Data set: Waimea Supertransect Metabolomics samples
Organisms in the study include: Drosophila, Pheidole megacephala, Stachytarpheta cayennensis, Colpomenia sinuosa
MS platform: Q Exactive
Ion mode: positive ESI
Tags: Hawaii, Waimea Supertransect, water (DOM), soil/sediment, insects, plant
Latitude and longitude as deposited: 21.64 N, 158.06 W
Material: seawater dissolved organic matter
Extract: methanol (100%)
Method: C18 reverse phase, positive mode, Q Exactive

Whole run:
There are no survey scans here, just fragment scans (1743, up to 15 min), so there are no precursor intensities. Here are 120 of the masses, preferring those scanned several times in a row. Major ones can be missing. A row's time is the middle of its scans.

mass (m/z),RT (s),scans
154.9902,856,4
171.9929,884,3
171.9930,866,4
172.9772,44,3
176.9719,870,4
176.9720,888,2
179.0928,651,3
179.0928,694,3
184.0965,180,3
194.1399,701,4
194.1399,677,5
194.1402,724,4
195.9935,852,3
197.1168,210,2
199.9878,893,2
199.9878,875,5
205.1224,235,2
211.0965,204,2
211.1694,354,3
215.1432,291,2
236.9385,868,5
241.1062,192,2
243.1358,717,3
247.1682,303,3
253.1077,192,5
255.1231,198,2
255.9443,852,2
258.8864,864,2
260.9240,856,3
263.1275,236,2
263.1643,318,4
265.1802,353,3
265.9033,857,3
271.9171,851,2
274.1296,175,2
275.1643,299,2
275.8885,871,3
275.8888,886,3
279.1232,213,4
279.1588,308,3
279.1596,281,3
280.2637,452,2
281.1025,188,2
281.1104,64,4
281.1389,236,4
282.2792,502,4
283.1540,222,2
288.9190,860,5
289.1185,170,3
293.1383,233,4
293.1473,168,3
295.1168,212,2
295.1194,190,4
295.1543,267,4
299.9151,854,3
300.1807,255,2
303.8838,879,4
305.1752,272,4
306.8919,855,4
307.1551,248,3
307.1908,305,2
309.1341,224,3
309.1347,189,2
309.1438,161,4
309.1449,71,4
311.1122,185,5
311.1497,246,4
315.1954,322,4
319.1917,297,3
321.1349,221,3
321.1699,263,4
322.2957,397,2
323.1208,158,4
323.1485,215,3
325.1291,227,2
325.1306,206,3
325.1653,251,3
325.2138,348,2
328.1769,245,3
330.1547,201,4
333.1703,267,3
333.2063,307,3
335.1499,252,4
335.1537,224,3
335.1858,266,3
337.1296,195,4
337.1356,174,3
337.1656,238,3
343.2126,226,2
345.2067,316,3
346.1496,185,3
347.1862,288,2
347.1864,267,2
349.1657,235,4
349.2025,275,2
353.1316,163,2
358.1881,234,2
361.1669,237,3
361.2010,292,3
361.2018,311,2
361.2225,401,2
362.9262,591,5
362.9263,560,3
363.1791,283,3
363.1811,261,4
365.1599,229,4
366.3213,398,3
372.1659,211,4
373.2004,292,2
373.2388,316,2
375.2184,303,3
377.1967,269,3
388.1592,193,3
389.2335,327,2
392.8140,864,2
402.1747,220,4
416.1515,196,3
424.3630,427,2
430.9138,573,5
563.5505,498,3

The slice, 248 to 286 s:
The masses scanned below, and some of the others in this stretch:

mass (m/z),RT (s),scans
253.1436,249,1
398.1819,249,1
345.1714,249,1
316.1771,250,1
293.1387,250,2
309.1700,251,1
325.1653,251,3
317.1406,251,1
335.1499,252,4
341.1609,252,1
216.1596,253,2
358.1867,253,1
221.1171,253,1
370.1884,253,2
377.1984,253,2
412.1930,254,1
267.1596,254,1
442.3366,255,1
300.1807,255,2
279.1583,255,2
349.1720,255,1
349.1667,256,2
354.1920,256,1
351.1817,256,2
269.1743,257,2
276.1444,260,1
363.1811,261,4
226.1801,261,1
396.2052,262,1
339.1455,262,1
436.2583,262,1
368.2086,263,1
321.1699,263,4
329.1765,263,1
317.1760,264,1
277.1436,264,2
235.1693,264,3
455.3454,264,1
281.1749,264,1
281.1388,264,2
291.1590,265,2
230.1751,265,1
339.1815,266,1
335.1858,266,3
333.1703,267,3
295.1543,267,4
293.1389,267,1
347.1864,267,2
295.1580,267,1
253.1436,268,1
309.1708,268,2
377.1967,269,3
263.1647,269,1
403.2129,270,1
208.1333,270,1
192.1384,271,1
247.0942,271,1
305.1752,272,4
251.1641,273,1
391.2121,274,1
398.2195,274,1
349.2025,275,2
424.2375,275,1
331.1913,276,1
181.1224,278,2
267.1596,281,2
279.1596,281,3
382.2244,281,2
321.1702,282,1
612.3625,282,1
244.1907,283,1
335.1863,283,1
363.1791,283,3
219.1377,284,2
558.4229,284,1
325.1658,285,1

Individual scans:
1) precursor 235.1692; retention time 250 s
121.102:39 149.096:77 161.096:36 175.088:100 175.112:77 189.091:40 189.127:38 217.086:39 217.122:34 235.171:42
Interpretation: Composition C15H23O2+; not identified further. Estimated probability 1.00.
Assigned peaks:
  235.171 precursor
  189.127 C13H17O+ loss of C2H6O
  175.112 C12H15O+ loss of C3H8O
  161.096 C11H13O+ loss of C4H10O
  149.096 C10H13O+ loss of C5H10O
  121.102 C9H13+ loss of C6H10O2

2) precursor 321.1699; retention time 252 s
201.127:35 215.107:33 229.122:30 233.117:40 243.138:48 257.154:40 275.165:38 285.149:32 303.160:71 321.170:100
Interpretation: Ion C18H25O5+, likely [M+H]+ of C18H24O5; structure open. Estimated probability 0.74.
Assigned peaks:
  321.170 precursor
  303.160 C18H23O4+ loss of H2O
  285.149 C18H21O3+ loss of 2 H2O
  275.165 C17H23O3+ loss of CH2O2
  257.154 C17H21O2+ loss of CH2O2 + H2O
  243.138 C16H19O2+ loss of C2H6O3
  233.117 C14H17O3+ loss of C4H8O2
  229.122 C15H17O2+ loss of C3H8O3
  215.107 C14H15O2+ loss of C4H10O3
  201.127 C14H17O+ loss of C4H8O4

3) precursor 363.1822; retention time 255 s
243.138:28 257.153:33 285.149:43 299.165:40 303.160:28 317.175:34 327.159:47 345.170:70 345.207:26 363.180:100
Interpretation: Ion C20H27O6+, likely [M+H]+ of C20H26O6; structure open. Estimated probability 0.84.
Assigned peaks:
  363.180 precursor
  345.170 C20H25O5+ loss of H2O
  327.159 C20H23O4+ loss of 2 H2O
  317.175 C19H25O4+ loss of CH2O2
  303.160 C18H23O4+ loss of C2H4O2
  299.165 C19H23O3+ loss of CH2O2 + H2O
  285.149 C18H21O3+ loss of C2H6O3
  257.153 C17H21O2+ loss of C3H6O4
  243.138 C16H19O2+ loss of C4H8O4

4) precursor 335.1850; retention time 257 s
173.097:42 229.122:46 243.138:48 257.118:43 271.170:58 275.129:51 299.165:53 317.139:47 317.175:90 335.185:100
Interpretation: Composition C19H27O5+; not identified further. Estimated probability 1.00.
Assigned peaks:
  335.185 precursor
  317.175 C19H25O4+ loss of H2O
  299.165 C19H23O3+ loss of 2 H2O
  275.129 C16H19O4+ loss of C3H8O
  271.170 C18H23O2+ loss of CH2O2 + H2O
  257.118 C16H17O3+
  243.138 C16H19O2+ loss of C3H8O3
  229.122 C15H17O2+ loss of C4H10O3
  173.097 C12H13O+ loss of C7H14O4

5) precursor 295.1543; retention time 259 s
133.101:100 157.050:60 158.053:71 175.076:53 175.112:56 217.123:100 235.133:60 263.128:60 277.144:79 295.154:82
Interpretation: Composition C16H23O5+; not identified further. Estimated probability 1.00.
Assigned peaks:
  295.154 precursor
  277.144 C16H21O4+ loss of H2O
  263.128 C15H19O4+ loss of CH4O
  235.133 C14H19O3+ loss of C2H4O2
  217.123 C14H17O2+ loss of C2H6O3
  175.112 C12H15O+ loss of C4H8O4
  175.076 C11H11O2+ loss of C5H12O3
  157.050 C7H9O4+ loss of C9H14O
  133.101 C10H13+ loss of C6H10O5

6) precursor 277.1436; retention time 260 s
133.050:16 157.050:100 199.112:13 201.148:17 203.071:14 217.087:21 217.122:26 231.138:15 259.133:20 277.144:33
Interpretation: Composition C16H21O4+; not identified further. Estimated probability 1.00.
Assigned peaks:
  277.144 precursor
  259.133 C16H19O3+ loss of H2O
  231.138 C15H19O2+ loss of CH2O2
  217.122 C14H17O2+ loss of C2H4O2
  217.087 C13H13O3+ loss of C3H8O
  203.071 C12H11O3+ loss of C4H10O
  199.112 C14H15O+ loss of C2H6O3
  157.050 C7H9O4+ loss of C9H12
  133.050 C5H9O4+ loss of C11H12

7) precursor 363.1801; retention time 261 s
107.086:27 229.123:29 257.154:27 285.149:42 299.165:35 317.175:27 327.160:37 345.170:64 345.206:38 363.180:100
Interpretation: Ion C20H27O6+, likely [M+H]+ of C20H26O6; structure open. Estimated probability 0.84.
Assigned peaks:
  363.180 precursor
  345.170 C20H25O5+ loss of H2O
  327.160 C20H23O4+ loss of 2 H2O
  317.175 C19H25O4+ loss of CH2O2
  299.165 C19H23O3+ loss of CH2O2 + H2O
  285.149 C18H21O3+ loss of C2H6O3
  257.154 C17H21O2+ loss of C3H6O4
  229.123 C15H17O2+ loss of C5H10O4
  107.086 C8H11+

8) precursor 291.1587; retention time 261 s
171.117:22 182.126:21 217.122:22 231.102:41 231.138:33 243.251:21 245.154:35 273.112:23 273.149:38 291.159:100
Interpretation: Composition C17H23O4+; not identified further. Estimated probability 1.00.
Assigned peaks:
  291.159 precursor
  273.149 C17H21O3+ loss of H2O
  245.154 C16H21O2+ loss of CH2O2
  231.138 C15H19O2+ loss of C2H4O2
  231.102 C14H15O3+ loss of C3H8O
  217.122 C14H17O2+ loss of C3H6O2
  171.117 C13H15+ loss of C4H8O4

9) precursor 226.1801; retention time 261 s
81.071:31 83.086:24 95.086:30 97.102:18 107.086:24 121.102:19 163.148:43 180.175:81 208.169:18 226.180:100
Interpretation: Level 3: related to the [M+H-H2O]+ ion of Brassylic acid, O=C(O)CCCCCCCCCCCC(=O)O, with +HN -O (-0.9840 Da). Ion formula C13H24NO2+. The scaffold is a hypothesis.
Assigned peaks:
  226.180 precursor
  208.169 C13H22NO+ loss of H2O
  180.175 C12H22N+ loss of CH2O2
  163.148 C12H19+ loss of CH5NO2
  121.102 C9H13+ loss of C4H11NO2
  107.086 C8H11+ loss of C5H13NO2
  97.102 C7H13+ loss of C6H11NO2
  95.086 C7H11+ loss of C6H13NO2
  83.086 C6H11+ loss of C7H13NO2
  81.071 C6H9+ loss of C7H15NO2

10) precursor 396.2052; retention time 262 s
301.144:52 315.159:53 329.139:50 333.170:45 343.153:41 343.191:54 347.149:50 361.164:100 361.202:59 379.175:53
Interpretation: Ion C20H30NO7+, likely [M+NH4]+ of C20H26O7; structure open. Estimated probability 0.95.
Assigned peaks:
  379.175 C20H27O7+ loss of NH3
  361.164 C20H25O6+ loss of H2O + NH3
  347.149 C19H23O6+
  333.170 C19H25O5+ loss of CH5NO2
  329.139 C19H21O5+
  315.159 C19H23O4+
  301.144 C18H21O4+

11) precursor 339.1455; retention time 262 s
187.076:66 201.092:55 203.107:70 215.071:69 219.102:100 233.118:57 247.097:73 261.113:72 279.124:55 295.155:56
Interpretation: Ion C17H23O7+, likely [M+H]+ of C17H22O7; structure open. Estimated probability 0.88.
Assigned peaks:
  295.155 C16H23O5+ loss of CO2
  279.124 C15H19O5+ loss of C2H4O2
  261.113 C15H17O4+ loss of C2H6O3
  247.097 C14H15O4+ loss of C3H8O3
  233.118 C14H17O3+ loss of C3H6O4
  219.102 C13H15O3+ loss of C4H8O4
  203.107 C13H15O2+ loss of C4H8O5
  201.092 C13H13O2+ loss of C4H10O5
  187.076 C12H11O2+ loss of C5H12O5

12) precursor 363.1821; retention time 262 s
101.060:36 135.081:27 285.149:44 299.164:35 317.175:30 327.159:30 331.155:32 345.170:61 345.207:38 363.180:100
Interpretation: Ion C20H27O6+, likely [M+H]+ of C20H26O6; structure open. Estimated probability 0.80.
Assigned peaks:
  363.180 precursor
  345.170 C20H25O5+ loss of H2O
  331.155 C19H23O5+ loss of CH4O
  327.159 C20H23O4+ loss of 2 H2O
  317.175 C19H25O4+ loss of CH2O2
  299.164 C19H23O3+ loss of CH2O2 + H2O
  285.149 C18H21O3+ loss of C2H6O3
  135.081 C9H11O+
  101.060 C5H9O2+

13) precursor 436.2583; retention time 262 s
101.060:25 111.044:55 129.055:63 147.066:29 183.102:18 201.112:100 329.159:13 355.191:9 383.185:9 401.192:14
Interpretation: Likely (AA-BD)2 linear, O=C(O)CCCCC(=O)OCCCCOC(=O)CCCCC(=O)OCCCCO or a close isomer (C20H34O9, [M+NH4]+). Estimated probability 0.85.
Chance of each structure for C20H34O9 [M+NH4]+:
  (AA-BD)2 linear, O=C(O)CCCCC(=O)OCCCCOC(=O)CCCCC(=O)OCCCCO (0.22)
  other (0.78)
Assigned peaks:
  201.112 C10H17O4+
  183.102 C10H15O3+
  147.066 C6H11O4+
  129.055 C6H9O3+
  111.044 C6H7O2+
  101.060 C5H9O2+

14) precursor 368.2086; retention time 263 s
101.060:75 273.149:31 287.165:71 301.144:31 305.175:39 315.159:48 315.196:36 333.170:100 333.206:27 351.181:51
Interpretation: Ion C19H30NO6+, likely [M+NH4]+ of C19H26O6; structure open. Estimated probability 0.97.
Assigned peaks:
  351.181 C19H27O6+ loss of NH3
  333.170 C19H25O5+ loss of H2O + NH3
  315.159 C19H23O4+ loss of 2 H2O + NH3
  305.175 C18H25O4+ loss of CH5NO2
  301.144 C18H21O4+
  287.165 C18H23O3+
  273.149 C17H21O3+
  101.060 C5H9O2+

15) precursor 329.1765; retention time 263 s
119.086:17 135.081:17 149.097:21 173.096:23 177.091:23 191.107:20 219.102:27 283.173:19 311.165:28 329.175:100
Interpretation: Ion formula probably C20H25O4+. Estimated probability 0.82.
Assigned peaks:
  329.175 precursor
  311.165 C20H23O3+ loss of H2O
  219.102 C13H15O3+ loss of C7H10O
  191.107 C12H15O2+ loss of C8H10O2
  177.091 C11H13O2+ loss of C9H12O2
  173.096 C12H13O+ loss of C8H12O3
  149.097 C10H13O+ loss of C10H12O3
  135.081 C9H11O+ loss of C11H14O3
  119.086 C9H11+

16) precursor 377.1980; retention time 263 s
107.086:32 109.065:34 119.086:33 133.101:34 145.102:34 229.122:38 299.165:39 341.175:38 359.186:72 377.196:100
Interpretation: Ion formula probably C21H29O6+. Estimated probability 0.58.
Assigned peaks:
  377.196 precursor
  359.186 C21H27O5+ loss of H2O
  341.175 C21H25O4+ loss of 2 H2O
  299.165 C19H23O3+ loss of C2H6O3
  229.122 C15H17O2+ loss of C6H12O4
  145.102 C11H13+
  133.101 C10H13+
  119.086 C9H11+
  109.065 C7H9O+
  107.086 C8H11+

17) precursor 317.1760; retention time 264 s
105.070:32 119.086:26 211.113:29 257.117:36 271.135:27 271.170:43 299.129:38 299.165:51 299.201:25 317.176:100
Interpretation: Ion C19H25O4+, likely [M+H]+ of C19H24O4; structure open. Estimated probability 0.80.
Assigned peaks:
  317.176 precursor
  299.165 C19H23O3+ loss of H2O
  271.170 C18H23O2+ loss of CH2O2
  271.135 C17H19O3+ loss of C2H6O
  257.117 C16H17O3+ loss of C3H8O
  211.113 C15H15O+ loss of C4H10O3
  119.086 C9H11+ loss of C10H14O4
  105.070 C8H9+

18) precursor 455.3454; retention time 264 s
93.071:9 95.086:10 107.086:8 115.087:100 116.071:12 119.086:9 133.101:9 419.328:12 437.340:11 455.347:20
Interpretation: Neutral losses: 2 H2O to 419.328. Fragments with one fitting formula: 133.101 C10H13+, 119.086 C9H11+, 116.071 C5H10NO2+, 115.087 C5H11N2O+, 107.086 C8H11+, 95.086 C7H11+, 93.071 C7H9+. Tentative formulas, best first: C25H47N2O5+, score 0.12.

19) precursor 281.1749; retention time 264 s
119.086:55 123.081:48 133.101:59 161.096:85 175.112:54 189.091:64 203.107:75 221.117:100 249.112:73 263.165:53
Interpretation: Composition C16H25O4+; not identified further. Estimated probability 1.00.
Assigned peaks:
  263.165 C16H23O3+ loss of H2O
  221.117 C13H17O3+ loss of C3H8O
  203.107 C13H15O2+
  175.112 C12H15O+ loss of C4H10O3
  161.096 C11H13O+ loss of C5H12O3
  133.101 C10H13+ loss of C6H12O4
  123.081 C8H11O+ loss of C8H14O3
  119.086 C9H11+ loss of C7H14O4

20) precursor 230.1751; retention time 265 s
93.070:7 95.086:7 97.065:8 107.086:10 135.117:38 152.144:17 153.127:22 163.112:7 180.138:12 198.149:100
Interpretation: Ion C12H24NO3+, likely [M+H]+ of C12H23NO3; structure open. Estimated probability 1.00. Likely class: Fatty Acyls.
Assigned peaks:
  198.149 C11H20NO2+ loss of CH4O
  180.138 C11H18NO+
  163.112 C11H15O+
  153.127 C10H17O+ loss of C2H7NO2
  152.144 C10H18N+ loss of C2H6O3
  135.117 C10H15+
  107.086 C8H11+
  97.065 C6H9O+ loss of C6H15NO2
  95.086 C7H11+ loss of C5H13NO3
  93.070 C7H9+

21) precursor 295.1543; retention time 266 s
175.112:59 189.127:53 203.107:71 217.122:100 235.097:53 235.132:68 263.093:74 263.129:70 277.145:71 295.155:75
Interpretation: Ion C16H23O5+, likely [M+H]+ of C16H22O5; structure open. Estimated probability 0.87.
Assigned peaks:
  295.155 precursor
  277.145 C16H21O4+ loss of H2O
  263.129 C15H19O4+ loss of CH4O
  235.132 C14H19O3+ loss of C2H4O2
  235.097 C13H15O4+ loss of C3H8O
  217.122 C14H17O2+ loss of C2H6O3
  203.107 C13H15O2+ loss of C3H8O3
  189.127 C13H17O+ loss of C3H6O4
  175.112 C12H15O+ loss of C4H8O4

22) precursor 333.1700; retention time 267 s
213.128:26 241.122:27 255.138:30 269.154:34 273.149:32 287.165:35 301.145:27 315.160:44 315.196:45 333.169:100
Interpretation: Comes out with scan 14, and together they fit one molecule, C19H26O6, as [M+NH4]+ there and [M+H-H2O]+ here. That would make the ion C19H25O5+.
Assigned peaks:
  333.169 precursor
  315.160 C19H23O4+ loss of H2O
  301.145 C18H21O4+ loss of CH4O
  287.165 C18H23O3+ loss of CH2O2
  273.149 C17H21O3+ loss of C2H4O2
  269.154 C18H21O2+ loss of CH2O2 + H2O
  255.138 C17H19O2+ loss of C2H6O3
  241.122 C16H17O2+ loss of C3H8O3
  213.128 C15H17O+ loss of C4H8O4

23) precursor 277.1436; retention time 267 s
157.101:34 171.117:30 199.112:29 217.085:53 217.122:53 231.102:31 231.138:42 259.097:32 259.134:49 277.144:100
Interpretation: Elutes with scan 21, and together they fit one molecule, C16H22O5, as [M+H]+ there and [M+H-H2O]+ here. So this ion is probably C16H21O4+.
Assigned peaks:
  277.144 precursor
  259.134 C16H19O3+ loss of H2O
  231.138 C15H19O2+ loss of CH2O2
  231.102 C14H15O3+ loss of C2H6O
  217.122 C14H17O2+ loss of C2H4O2
  199.112 C14H15O+ loss of C2H6O3
  171.117 C13H15+ loss of C3H6O4
  157.101 C12H13+ loss of C4H8O4

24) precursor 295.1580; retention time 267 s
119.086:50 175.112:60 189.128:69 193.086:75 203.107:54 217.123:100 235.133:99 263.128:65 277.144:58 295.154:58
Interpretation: Fragments with one fitting formula: 119.086 C9H11+.

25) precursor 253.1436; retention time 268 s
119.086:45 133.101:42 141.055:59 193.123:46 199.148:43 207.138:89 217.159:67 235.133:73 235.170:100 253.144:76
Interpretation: Ion C14H21O4+, likely [M+H]+ of C14H20O4; structure open. Estimated probability 0.82.
Assigned peaks:
  253.144 precursor
  235.133 C14H19O3+ loss of H2O
  207.138 C13H19O2+ loss of CH2O2
  193.123 C12H17O2+ loss of C2H4O2
  141.055 C7H9O3+ loss of C7H12O
  133.101 C10H13+ loss of C4H8O4
  119.086 C9H11+ loss of C5H10O4

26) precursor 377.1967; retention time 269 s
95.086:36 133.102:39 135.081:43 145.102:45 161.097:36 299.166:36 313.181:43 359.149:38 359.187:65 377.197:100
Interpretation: Ion C21H29O6+, likely [M+H]+ of C21H28O6; structure open. Estimated probability 0.84.
Assigned peaks:
  377.197 precursor
  359.187 C21H27O5+ loss of H2O
  313.181 C20H25O3+ loss of CH2O2 + H2O
  299.166 C19H23O3+ loss of C2H6O3
  161.097 C11H13O+
  145.102 C11H13+
  135.081 C9H11O+
  133.102 C10H13+
  95.086 C7H11+

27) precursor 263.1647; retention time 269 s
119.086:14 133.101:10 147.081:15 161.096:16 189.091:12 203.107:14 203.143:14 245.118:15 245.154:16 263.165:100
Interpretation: Composition C16H23O3+; not identified further. Estimated probability 1.00.
Assigned peaks:
  263.165 precursor
  245.154 C16H21O2+ loss of H2O
  203.143 C14H19O+ loss of C2H4O2
  203.107 C13H15O2+ loss of C3H8O
  189.091 C12H13O2+ loss of C4H10O
  161.096 C11H13O+ loss of C5H10O2
  147.081 C10H11O+ loss of C6H12O2
  133.101 C10H13+ loss of C6H10O3
  119.086 C9H11+ loss of C7H12O3

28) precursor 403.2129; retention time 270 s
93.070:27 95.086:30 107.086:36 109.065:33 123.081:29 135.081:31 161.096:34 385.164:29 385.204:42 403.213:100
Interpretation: Composition C23H31O6+; not identified further. Estimated probability 0.97.
Assigned peaks:
  403.213 precursor
  385.204 C23H29O5+ loss of H2O
  161.096 C11H13O+
  135.081 C9H11O+
  123.081 C8H11O+
  109.065 C7H9O+
  107.086 C8H11+
  95.086 C7H11+
  93.070 C7H9+

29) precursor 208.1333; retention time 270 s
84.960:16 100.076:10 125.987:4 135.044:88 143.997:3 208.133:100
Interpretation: Composition C12H18NO2+; not identified further. Estimated probability 1.00. Likely class: Benzene and substituted derivatives.
Assigned peaks:
  208.133 precursor
  135.044 C8H7O2+ loss of C4H11N
  100.076 C5H10NO+ loss of C7H8O

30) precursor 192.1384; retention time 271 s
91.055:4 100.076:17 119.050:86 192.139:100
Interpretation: DEET, CCN(CC)C(=O)c1cccc(C)c1; C12H17NO, [M+H]+. No standard was run. Estimated probability 0.94. Likely class: Benzene and substituted derivatives.
Chance of each structure for C12H17NO [M+H]+:
  DEET, CCN(CC)C(=O)c1cccc(C)c1 (0.94)
  other (0.06)
Assigned peaks:
  192.139 precursor
  119.050 C8H7O+ loss of C4H11N
  100.076 C5H10NO+ loss of C7H8
  91.055 C7H7+ loss of C5H11NO

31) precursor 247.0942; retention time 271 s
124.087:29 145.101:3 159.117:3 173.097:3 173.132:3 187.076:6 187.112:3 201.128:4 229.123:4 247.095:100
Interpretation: Ion C12H16NaO4+, likely [M+Na]+ of C12H16O4; structure open. Estimated probability 0.85.
Assigned peaks:
  247.095 precursor
  187.076 C12H11O2+
  173.097 C12H13O+
  145.101 C11H13+ loss of CH3NaO4

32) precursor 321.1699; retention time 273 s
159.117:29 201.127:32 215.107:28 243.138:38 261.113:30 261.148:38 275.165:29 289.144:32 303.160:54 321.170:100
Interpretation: Composition C18H25O5+; not identified further. Estimated probability 1.00.
Assigned peaks:
  321.170 precursor
  303.160 C18H23O4+ loss of H2O
  289.144 C17H21O4+ loss of CH4O
  275.165 C17H23O3+ loss of CH2O2
  261.148 C16H21O3+ loss of C2H4O2
  261.113 C15H17O4+ loss of C3H8O
  243.138 C16H19O2+ loss of C2H6O3
  215.107 C14H15O2+ loss of C4H10O3
  201.127 C14H17O+ loss of C4H8O4
  159.117 C12H15+ loss of C6H10O5

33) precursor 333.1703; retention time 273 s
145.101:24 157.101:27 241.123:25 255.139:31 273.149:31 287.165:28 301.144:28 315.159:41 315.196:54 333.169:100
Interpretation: Appears at about the same time as scan 14, and the two masses fit one molecule, C19H26O6, as [M+NH4]+ there and [M+H-H2O]+ here. The ion is then C19H25O5+.
Assigned peaks:
  333.169 precursor
  315.159 C19H23O4+ loss of H2O
  301.144 C18H21O4+ loss of CH4O
  287.165 C18H23O3+ loss of CH2O2
  273.149 C17H21O3+ loss of C2H4O2
  255.139 C17H19O2+ loss of C2H6O3
  241.123 C16H17O2+ loss of C3H8O3
  157.101 C12H13+ loss of C7H12O5
  145.101 C11H13+ loss of C8H12O5

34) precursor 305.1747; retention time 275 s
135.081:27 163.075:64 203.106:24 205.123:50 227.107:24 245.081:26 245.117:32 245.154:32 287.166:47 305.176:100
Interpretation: Composition C18H25O4+; not identified further. Estimated probability 1.00.
Assigned peaks:
  305.176 precursor
  287.166 C18H23O3+ loss of H2O
  245.154 C16H21O2+ loss of C2H4O2
  245.117 C15H17O3+ loss of C3H8O
  227.107 C15H15O2+
  205.123 C13H17O2+ loss of C5H8O2
  203.106 C13H15O2+ loss of C5H10O2
  163.075 C10H11O2+ loss of C8H14O2
  135.081 C9H11O+ loss of C9H14O3

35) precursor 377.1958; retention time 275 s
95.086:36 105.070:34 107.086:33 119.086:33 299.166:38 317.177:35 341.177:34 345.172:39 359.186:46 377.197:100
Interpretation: Ion C21H29O6+, likely [M+H]+ of C21H28O6; structure open. Estimated probability 0.81. Likely class: Prenol lipids.
Assigned peaks:
  377.197 precursor
  359.186 C21H27O5+ loss of H2O
  345.172 C20H25O5+ loss of CH4O
  341.177 C21H25O4+ loss of 2 H2O
  317.177 C19H25O4+ loss of C2H4O2
  299.166 C19H23O3+ loss of C2H6O3
  119.086 C9H11+
  107.086 C8H11+
  105.070 C8H9+
  95.086 C7H11+

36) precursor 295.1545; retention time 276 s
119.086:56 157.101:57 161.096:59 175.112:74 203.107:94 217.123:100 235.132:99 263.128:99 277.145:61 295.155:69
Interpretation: Composition C16H23O5+; not identified further. Estimated probability 1.00.
Assigned peaks:
  295.155 precursor
  277.145 C16H21O4+ loss of H2O
  263.128 C15H19O4+ loss of CH4O
  235.132 C14H19O3+ loss of C2H4O2
  217.123 C14H17O2+ loss of C2H6O3
  203.107 C13H15O2+ loss of C3H8O3
  175.112 C12H15O+ loss of C4H8O4
  161.096 C11H13O+ loss of C5H10O4
  157.101 C12H13+ loss of C4H10O5
  119.086 C9H11+ loss of C7H12O5

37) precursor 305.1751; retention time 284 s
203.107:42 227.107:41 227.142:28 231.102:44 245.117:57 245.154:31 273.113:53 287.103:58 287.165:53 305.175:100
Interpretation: Composition C18H25O4+; not identified further. Estimated probability 0.98.
Chance of each structure for C18H24O4 [M+H]+:
  C=C1CCC(C2CC(=O)OC2=O)C(=O)CCC2C1CC2(C)C (0.32)
  CC1=CC(=O)C(C)(CCC(=O)O)C2C3CC4CC12CC4(C)O3 (0.09)
  CC(C=CC1(O)C(C)=C(C2CC2)C(=O)CC1(C)C)=CC(=O)O (0.08)
  CC1C2OC3(C)CC4(C=CC(=O)C(C)(CCC(=O)O)C24)CC13 (0.06)
  CC1CCC2C3=C1C(=O)OC3(O)C1(C)CC(=O)CC1CC2C (0.03)
  other (0.42)
Assigned peaks:
  305.175 precursor
  287.165 C18H23O3+ loss of H2O
  245.154 C16H21O2+ loss of C2H4O2
  245.117 C15H17O3+ loss of C3H8O
  231.102 C14H15O3+ loss of C4H10O
  227.107 C15H15O2+
  203.107 C13H15O2+ loss of C5H10O2

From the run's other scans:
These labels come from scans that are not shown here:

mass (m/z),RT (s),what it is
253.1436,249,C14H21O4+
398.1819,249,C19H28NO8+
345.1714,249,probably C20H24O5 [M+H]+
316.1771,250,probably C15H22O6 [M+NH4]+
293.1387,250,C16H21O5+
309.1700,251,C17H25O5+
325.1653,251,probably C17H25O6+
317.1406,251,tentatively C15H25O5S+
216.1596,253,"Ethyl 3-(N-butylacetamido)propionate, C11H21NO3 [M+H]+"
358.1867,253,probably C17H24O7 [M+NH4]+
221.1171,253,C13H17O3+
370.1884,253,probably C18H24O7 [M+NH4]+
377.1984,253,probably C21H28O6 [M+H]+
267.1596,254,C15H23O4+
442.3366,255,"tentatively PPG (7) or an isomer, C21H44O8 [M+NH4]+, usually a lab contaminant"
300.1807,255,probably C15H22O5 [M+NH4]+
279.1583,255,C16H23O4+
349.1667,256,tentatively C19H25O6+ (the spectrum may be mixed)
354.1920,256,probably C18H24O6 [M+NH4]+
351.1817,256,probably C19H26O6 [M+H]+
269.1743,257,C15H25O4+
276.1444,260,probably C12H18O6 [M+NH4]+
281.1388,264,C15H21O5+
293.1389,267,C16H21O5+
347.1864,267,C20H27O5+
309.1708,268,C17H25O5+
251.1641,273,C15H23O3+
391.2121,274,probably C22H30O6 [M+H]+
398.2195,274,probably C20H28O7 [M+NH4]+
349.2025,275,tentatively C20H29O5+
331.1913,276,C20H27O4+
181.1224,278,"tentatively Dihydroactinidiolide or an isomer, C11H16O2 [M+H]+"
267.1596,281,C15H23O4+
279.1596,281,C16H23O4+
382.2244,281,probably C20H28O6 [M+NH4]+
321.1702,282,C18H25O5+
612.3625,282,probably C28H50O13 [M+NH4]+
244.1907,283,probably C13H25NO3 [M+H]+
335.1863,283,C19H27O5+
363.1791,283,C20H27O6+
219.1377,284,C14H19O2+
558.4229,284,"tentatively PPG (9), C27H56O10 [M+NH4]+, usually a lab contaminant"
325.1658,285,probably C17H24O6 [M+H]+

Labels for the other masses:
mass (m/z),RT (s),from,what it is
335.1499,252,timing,probably [M+H-H2O]+ of the molecule that gives 370.1884 (C18H24O7)
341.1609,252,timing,probably [M+H]+ of the molecule that gives 358.1867 (C17H24O7)
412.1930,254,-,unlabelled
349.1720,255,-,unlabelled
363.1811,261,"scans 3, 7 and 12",probably C20H26O6 [M+H]+
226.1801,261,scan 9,C13H24NO2+
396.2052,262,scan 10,probably C20H26O7 [M+NH4]+
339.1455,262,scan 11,probably C17H22O7 [M+H]+
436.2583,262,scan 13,"likely (AA-BD)2 linear or an isomer, C20H34O9 [M+NH4]+, usually a lab contaminant"
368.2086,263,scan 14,probably C19H26O6 [M+NH4]+
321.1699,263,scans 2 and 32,probably C18H24O5 [M+H]+
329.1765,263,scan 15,tentatively C20H25O4+
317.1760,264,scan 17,probably C19H24O4 [M+H]+
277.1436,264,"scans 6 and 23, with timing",probably [M+H-H2O]+ of the molecule that gives 295.1543 (C16H22O5)
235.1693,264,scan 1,C15H23O2+
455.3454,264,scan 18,unlabelled
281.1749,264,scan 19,C16H25O4+
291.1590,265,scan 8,C17H23O4+
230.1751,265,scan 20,probably C12H23NO3 [M+H]+
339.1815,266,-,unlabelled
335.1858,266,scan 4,C19H27O5+
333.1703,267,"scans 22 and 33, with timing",probably [M+H-H2O]+ of the molecule that gives 368.2086 (C19H26O6)
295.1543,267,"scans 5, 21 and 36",probably C16H22O5 [M+H]+
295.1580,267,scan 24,unlabelled
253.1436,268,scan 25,probably C14H20O4 [M+H]+
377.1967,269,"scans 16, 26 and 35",probably C21H28O6 [M+H]+
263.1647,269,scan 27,C16H23O3+
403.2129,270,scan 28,C23H31O6+
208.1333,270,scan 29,C12H18NO2+
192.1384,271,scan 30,"DEET, C12H17NO [M+H]+"
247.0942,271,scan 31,probably C12H16O4 [M+Na]+
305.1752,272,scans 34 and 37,C18H25O4+
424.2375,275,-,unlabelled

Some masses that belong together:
- At 253 s, 2 masses probably come from one molecule, C17H24O7: 358.1867 [M+NH4]+ and 341.1609 [M+H]+.
- At 253 s, 2 masses probably come from one molecule, C18H24O7: 370.1884 [M+NH4]+ and 335.1499 [M+H-H2O]+.
- At 263 s, 2 masses probably come from one molecule, C19H26O6: 368.2086 [M+NH4]+ and 333.1703 [M+H-H2O]+.
- At 267 s, 2 masses probably come from one molecule, C16H22O5: 295.1543 [M+H]+ and 277.1436 [M+H-H2O]+.